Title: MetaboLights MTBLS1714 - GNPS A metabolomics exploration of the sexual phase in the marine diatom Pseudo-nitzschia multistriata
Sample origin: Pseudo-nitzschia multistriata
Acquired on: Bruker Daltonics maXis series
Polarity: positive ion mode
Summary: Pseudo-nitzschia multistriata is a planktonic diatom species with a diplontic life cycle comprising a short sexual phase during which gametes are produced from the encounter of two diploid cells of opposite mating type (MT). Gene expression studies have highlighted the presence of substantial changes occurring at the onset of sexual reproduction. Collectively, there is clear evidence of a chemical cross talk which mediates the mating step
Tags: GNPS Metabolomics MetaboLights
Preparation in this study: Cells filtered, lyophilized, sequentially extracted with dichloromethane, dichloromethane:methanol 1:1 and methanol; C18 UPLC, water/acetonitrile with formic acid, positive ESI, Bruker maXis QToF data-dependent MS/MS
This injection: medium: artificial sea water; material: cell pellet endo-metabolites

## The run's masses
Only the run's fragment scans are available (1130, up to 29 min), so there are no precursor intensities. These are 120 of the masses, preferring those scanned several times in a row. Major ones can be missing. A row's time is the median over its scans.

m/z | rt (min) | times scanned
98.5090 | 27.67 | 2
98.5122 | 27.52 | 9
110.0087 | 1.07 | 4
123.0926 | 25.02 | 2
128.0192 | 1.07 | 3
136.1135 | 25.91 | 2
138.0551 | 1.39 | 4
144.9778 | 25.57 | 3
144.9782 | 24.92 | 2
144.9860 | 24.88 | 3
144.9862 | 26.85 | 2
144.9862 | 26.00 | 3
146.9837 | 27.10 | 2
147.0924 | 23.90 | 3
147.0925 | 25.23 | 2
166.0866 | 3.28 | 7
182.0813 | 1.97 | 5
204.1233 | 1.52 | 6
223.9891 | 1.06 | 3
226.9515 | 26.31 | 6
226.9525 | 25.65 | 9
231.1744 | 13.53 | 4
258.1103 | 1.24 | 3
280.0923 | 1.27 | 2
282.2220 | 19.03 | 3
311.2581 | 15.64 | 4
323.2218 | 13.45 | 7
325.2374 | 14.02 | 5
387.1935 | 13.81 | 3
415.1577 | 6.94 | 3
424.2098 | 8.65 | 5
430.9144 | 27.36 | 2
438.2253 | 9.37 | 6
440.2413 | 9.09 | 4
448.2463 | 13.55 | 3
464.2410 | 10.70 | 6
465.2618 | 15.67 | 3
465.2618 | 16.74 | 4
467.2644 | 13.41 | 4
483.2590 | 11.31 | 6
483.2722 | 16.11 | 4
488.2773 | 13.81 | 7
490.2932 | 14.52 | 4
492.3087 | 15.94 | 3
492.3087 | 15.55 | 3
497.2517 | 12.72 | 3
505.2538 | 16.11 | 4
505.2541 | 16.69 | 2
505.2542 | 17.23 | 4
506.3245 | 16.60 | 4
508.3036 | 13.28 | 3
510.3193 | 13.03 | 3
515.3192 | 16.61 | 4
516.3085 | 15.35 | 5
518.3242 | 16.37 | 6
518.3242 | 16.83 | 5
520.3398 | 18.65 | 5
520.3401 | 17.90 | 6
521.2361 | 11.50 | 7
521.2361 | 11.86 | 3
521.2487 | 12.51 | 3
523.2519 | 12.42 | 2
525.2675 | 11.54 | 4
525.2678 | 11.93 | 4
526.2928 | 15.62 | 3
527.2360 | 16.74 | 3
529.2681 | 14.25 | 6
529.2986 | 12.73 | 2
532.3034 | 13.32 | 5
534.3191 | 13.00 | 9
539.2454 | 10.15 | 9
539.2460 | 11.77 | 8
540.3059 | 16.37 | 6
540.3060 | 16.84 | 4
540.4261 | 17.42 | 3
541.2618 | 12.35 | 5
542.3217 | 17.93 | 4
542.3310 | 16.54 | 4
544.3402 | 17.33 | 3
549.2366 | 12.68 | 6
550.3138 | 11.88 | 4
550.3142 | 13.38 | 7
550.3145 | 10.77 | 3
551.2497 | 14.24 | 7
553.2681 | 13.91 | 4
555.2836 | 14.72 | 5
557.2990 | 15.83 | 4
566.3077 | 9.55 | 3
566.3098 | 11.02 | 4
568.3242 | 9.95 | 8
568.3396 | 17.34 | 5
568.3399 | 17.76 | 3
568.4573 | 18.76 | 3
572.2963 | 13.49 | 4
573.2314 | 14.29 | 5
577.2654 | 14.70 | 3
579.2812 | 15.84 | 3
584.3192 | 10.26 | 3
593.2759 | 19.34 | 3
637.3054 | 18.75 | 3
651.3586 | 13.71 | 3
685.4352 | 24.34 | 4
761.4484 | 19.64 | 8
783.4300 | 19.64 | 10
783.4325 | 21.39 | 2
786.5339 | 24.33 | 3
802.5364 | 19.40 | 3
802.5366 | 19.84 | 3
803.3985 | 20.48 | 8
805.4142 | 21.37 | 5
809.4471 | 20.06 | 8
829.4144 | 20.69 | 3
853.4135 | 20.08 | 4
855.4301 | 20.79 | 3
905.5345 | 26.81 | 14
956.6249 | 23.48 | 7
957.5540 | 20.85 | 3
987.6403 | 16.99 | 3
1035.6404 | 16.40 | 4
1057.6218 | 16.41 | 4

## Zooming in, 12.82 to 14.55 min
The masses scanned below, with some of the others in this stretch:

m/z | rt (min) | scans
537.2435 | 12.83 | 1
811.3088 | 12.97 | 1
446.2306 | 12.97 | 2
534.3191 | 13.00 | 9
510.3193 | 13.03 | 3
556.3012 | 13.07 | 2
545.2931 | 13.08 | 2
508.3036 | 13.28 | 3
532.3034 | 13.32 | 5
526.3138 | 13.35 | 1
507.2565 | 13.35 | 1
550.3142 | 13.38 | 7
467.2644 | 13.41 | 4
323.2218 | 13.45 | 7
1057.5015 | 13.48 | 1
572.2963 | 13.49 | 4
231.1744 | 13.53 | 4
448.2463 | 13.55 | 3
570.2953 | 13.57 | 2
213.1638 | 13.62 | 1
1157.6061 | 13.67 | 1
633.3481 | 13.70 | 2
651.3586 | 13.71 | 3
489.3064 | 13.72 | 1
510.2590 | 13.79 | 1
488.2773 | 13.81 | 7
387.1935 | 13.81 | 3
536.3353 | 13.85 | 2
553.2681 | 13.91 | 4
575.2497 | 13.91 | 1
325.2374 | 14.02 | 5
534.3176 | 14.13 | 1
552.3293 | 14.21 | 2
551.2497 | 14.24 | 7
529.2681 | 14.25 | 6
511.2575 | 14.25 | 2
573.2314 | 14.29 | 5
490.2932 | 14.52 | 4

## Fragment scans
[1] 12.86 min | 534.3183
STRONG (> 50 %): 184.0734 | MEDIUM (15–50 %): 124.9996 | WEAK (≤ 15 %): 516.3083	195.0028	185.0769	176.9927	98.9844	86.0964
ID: Probably PC 18:2, C26H48NO8P, as [M+H]+.

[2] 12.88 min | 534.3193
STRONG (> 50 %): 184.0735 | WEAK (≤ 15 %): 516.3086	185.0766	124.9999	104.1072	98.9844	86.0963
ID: Probably PC 18:2, C26H48NO8P, as [M+H]+.

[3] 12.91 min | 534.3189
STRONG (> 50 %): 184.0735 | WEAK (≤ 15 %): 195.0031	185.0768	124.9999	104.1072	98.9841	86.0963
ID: Fragment formulas: 184.0735 C5H15NO4P+, 124.9999 C2H6O4P+, 86.0963 C5H12N+. Probably PC 18:2, C26H48NO8P, as [M+H]+.

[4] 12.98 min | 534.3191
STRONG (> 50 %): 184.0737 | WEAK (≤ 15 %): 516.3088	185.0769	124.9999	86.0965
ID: Probably PC 18:2, C26H48NO8P, as [M+H]+.

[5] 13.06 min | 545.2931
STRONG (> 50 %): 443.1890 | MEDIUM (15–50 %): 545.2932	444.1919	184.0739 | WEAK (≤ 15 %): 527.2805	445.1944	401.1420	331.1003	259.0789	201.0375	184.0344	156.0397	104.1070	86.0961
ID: By mass alone: 104.1070 C5H14NO+, 86.0961 C5H12N+.

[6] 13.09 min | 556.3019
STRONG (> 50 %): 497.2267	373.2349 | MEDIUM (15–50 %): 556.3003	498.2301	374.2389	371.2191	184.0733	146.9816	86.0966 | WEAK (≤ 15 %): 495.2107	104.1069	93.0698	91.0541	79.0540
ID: This mass peaks at the same time as that of scan 1, and together they fit one molecule, C26H48NO8P, as [M+H]+ there and [M+Na]+ here. Probably PC 18:2, C26H48NO8P, as [M+Na]+.

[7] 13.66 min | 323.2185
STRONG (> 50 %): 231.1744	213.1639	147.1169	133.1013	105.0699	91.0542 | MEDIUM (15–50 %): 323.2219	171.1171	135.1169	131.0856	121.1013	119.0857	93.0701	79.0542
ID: By mass alone: 119.0857 C9H11+, 105.0699 C8H9+, 93.0701 C7H9+, 91.0542 C7H7+, 79.0542 C6H7+.

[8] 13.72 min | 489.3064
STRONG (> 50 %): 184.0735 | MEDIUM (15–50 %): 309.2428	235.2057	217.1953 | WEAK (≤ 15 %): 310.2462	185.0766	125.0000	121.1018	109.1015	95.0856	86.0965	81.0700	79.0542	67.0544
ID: Mass differences fit C6H12O6 to 309.2428. By mass alone: 121.1018 C9H13+, 95.0856 C7H11+, 86.0965 C5H12N+, 81.0700 C6H9+, 67.0544 C5H7+.

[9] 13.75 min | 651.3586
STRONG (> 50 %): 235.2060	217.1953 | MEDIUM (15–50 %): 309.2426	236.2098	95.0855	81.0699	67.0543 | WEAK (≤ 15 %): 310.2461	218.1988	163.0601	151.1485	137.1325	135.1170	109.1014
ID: Fragments: 309.2426 C19H33O3+, 235.2060 C16H27O+, 217.1953 C16H25+, 81.0699 C6H9+. Ion formula probably C31H55O14+.

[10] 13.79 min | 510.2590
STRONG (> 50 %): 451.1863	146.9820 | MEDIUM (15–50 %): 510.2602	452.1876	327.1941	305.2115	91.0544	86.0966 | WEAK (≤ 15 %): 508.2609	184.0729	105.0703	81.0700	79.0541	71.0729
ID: Ion formula C24H42NNaO7P+; adduct and structure open. Class: Glycerophospholipids. This ion alone may not settle the call.

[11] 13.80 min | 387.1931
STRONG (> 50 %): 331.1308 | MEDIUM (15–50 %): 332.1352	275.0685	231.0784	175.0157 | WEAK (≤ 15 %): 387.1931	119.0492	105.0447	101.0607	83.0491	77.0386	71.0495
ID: Mass differences fit C4H8 to 331.1308. Ion formula probably C21H27N2O5+. This scan alone may not settle the call.

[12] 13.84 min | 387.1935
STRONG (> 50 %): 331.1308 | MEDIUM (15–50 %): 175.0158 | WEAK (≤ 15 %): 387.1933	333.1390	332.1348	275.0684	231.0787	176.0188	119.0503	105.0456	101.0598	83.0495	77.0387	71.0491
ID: Mass differences fit C4H8 to 331.1308. Candidate ion formulas, none certain: C19H32O6P+, score 0.59; C24H28NaO3+, score 0.10. If C19H32O6P+: assigned ions: 331.1308 C15H24O6P+, 275.0684 C11H16O6P+, 231.0787 C10H16O4P+, 175.0158 C6H8O4P+, 83.0495 C5H7O+, 77.0387 C6H5+.

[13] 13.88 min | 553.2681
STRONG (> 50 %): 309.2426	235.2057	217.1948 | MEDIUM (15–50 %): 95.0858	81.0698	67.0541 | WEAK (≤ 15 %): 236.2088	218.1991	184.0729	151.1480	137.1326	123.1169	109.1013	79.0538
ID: Peaks explained: 309.2426 C19H33O3+, 235.2057 C16H27O+, 217.1948 C16H25+, 95.0858 C7H11+. A weak lead: SQMG 16:2, C25H44O11S, [M+H]+.

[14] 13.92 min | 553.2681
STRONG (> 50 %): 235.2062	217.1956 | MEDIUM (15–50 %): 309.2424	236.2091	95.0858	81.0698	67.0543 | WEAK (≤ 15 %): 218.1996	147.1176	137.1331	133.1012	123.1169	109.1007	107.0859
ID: A weak lead: SQMG 16:2, C25H44O11S, [M+H]+.

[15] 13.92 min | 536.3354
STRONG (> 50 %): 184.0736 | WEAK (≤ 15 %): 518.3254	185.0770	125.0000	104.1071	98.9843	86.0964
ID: Assigned ions: 184.0736 C5H15NO4P+, 125.0000 C2H6O4P+, 86.0964 C5H12N+. Ion C26H51NO8P+, likely [M+H]+ of C26H50NO8P; structure open. Class: Glycerophospholipids.

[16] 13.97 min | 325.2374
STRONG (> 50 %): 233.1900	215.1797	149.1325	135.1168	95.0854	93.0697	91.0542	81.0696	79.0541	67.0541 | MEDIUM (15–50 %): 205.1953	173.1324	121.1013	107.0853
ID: Fragments: 233.1900 C16H25O+, 215.1797 C16H23+, 135.1168 C10H15+, 93.0697 C7H9+, 81.0696 C6H9+, 79.0541 C6H7+. Probably MG 16:3, C19H32O4, as [M+H]+.

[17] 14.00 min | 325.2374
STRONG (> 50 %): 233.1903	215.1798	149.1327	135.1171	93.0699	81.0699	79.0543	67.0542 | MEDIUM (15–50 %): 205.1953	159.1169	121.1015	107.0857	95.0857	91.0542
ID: Probably MG 16:3, C19H32O4, as [M+H]+.

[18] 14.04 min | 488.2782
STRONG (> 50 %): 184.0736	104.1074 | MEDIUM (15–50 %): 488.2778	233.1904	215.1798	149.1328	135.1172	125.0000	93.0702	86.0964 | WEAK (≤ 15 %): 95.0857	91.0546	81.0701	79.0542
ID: LPC 16:4, C24H42NO7P, [M+H]+; lysophosphatidylcholine by its class-specific fragments.

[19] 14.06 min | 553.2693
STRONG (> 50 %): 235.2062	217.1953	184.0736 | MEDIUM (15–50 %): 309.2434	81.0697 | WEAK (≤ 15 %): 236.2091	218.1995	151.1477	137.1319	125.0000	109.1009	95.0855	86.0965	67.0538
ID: By mass alone: 109.1009 C8H13+, 95.0855 C7H11+, 86.0965 C5H12N+, 81.0697 C6H9+, 67.0538 C5H7+.

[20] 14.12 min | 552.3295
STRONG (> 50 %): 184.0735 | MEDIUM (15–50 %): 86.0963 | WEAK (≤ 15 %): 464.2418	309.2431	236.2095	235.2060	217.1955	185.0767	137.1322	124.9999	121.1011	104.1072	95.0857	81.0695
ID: Fragments: 235.2060 C16H27O+, 184.0735 C5H15NO4P+, 124.9999 C2H6O4P+, 86.0963 C5H12N+. A weak lead: PC 18:1;O, C26H50NO9P, [M+H]+.

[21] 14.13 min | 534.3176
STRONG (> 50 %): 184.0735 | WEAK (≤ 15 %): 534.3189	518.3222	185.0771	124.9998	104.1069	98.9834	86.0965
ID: Assigned product ions: 184.0735 C5H15NO4P+, 124.9998 C2H6O4P+, 104.1069 C5H14NO+, 86.0965 C5H12N+. Probably PC 18:2, C26H48NO8P, as [M+H]+.

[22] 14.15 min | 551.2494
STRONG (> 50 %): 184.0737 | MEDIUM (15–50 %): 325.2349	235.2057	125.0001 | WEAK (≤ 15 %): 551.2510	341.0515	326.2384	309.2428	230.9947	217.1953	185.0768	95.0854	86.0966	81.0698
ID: By mass alone: 95.0854 C7H11+, 86.0966 C5H12N+.

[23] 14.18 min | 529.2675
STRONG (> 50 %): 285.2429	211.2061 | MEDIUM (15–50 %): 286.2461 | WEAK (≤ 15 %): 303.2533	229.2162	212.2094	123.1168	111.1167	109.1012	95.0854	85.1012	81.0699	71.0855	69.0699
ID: Probably SQMG 14:0, C23H44O11S, as [M+H]+.

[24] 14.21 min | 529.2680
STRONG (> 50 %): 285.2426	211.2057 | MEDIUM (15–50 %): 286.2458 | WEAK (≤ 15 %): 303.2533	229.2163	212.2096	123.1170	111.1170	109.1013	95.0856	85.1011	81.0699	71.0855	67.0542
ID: Probably SQMG 14:0, C23H44O11S, as [M+H]+.

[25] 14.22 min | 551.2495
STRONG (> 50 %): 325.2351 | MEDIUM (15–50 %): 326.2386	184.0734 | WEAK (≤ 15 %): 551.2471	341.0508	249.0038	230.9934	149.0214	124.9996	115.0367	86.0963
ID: Comes out with scan 23, and together they fit one molecule, C23H44O11S, as [M+H]+ there and [M+Na]+ here. A weak lead: SQMG 14:0, C23H44O11S, [M+Na]+.

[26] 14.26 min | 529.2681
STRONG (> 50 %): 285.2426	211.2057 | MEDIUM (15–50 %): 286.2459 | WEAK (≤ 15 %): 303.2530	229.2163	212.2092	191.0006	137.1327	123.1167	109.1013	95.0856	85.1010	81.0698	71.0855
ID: Probably SQMG 14:0, C23H44O11S, as [M+H]+.

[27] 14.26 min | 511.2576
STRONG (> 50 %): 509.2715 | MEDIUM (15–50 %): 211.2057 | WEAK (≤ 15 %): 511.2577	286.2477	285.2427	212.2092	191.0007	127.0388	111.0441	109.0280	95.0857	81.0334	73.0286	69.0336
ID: Ion formula probably C23H43O10S+. This ion alone may not settle the call. Some main peaks are unassigned, so the spectrum may be mixed.

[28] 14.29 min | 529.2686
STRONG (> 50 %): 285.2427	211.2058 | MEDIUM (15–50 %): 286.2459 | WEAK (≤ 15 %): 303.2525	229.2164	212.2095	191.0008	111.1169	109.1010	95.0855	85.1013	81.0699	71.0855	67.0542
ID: Fragment formulas: 285.2427 C17H33O3+, 229.2164 C14H29O2+, 211.2058 C14H27O+, 109.1010 C8H13+, 95.0855 C7H11+, 71.0855 C5H11+. A weak lead: SQMG 14:0, C23H44O11S, [M+H]+.

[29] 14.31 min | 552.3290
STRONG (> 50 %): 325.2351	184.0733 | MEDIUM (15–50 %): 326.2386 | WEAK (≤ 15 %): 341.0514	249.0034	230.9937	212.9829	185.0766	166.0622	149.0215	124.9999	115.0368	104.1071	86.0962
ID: Ion formula probably C26H51NO9P+. This scan alone may not settle the call.

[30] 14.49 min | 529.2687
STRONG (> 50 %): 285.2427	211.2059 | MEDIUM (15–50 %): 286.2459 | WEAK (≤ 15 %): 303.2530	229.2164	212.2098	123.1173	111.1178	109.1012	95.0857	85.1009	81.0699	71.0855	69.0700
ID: Probably SQMG 14:0, C23H44O11S, as [M+H]+.

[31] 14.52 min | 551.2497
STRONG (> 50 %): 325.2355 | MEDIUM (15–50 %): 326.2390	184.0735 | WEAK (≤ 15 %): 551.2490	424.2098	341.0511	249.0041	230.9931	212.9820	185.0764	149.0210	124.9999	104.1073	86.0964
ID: This mass peaks at the same time as that of scan 23, and the two masses fit one molecule, C23H44O11S, as [M+H]+ there and [M+Na]+ here. A weak lead: SQMG 14:0, C23H44O11S, [M+Na]+.

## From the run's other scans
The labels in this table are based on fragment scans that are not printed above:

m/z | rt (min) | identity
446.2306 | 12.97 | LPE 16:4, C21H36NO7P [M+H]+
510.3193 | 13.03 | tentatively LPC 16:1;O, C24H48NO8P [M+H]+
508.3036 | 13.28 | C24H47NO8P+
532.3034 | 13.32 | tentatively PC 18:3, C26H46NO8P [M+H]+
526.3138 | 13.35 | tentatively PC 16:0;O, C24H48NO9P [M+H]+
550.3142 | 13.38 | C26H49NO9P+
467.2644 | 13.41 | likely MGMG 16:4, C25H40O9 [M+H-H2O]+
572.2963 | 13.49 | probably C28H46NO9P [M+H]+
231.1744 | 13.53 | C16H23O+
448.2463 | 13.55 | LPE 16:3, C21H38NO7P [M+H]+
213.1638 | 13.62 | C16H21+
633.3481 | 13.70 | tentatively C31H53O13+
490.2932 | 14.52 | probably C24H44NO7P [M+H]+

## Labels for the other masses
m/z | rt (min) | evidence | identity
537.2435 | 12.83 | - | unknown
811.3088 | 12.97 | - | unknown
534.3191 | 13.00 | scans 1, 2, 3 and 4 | likely PC 18:2, C26H48NO8P [M+H]+
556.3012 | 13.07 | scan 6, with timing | probably [M+Na]+ of the molecule that gives 534.3191 (likely PC 18:2)
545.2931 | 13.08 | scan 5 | unknown
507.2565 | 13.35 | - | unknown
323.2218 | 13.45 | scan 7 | unknown
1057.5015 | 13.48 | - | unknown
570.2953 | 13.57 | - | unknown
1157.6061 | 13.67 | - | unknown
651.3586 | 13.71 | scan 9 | tentatively C31H55O14+
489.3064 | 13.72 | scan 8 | unknown
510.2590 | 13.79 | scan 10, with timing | probably [M+Na]+ of the molecule that gives 488.2773 (LPC 16:4)
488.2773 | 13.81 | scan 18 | LPC 16:4, C24H42NO7P [M+H]+
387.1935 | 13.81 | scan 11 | tentatively C21H27N2O5+
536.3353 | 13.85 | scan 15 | probably C26H50NO8P [M+H]+
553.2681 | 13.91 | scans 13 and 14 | tentatively SQMG 16:2, C25H44O11S [M+H]+
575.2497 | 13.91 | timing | probably [M+Na]+ of the molecule that gives 553.2681 (tentatively SQMG 16:2)
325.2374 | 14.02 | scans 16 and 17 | likely MG 16:3, C19H32O4 [M+H]+
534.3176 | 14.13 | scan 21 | likely PC 18:2, C26H48NO8P [M+H]+
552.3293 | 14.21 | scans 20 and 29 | tentatively PC 18:1;O, C26H50NO9P [M+H]+
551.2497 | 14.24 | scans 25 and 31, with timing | probably [M+Na]+ of the molecule that gives 529.2681 (likely SQMG 14:0)
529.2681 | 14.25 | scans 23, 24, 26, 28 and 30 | likely SQMG 14:0, C23H44O11S [M+H]+
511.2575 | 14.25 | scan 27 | tentatively C23H43O10S+ (the spectrum may be mixed)
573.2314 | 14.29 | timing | probably [M+2Na-H]+ of the molecule that gives 529.2681 (likely SQMG 14:0)

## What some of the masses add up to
- At 13.00 min, 2 masses probably come from one molecule, likely PC 18:2 (C26H48NO8P): 534.3191 [M+H]+ and 556.3012 [M+Na]+.
- At 13.81 min, 2 masses probably come from one molecule, LPC 16:4 (C24H42NO7P): 488.2773 [M+H]+ and 510.2590 [M+Na]+.
- At 13.91 min, 2 masses probably come from one molecule, tentatively SQMG 16:2 (C25H44O11S): 553.2681 [M+H]+ and 575.2497 [M+Na]+.
- At 14.25 min, 3 masses probably come from one molecule, likely SQMG 14:0 (C23H44O11S): 529.2681 [M+H]+, 551.2497 [M+Na]+ and 573.2314 [M+2Na-H]+.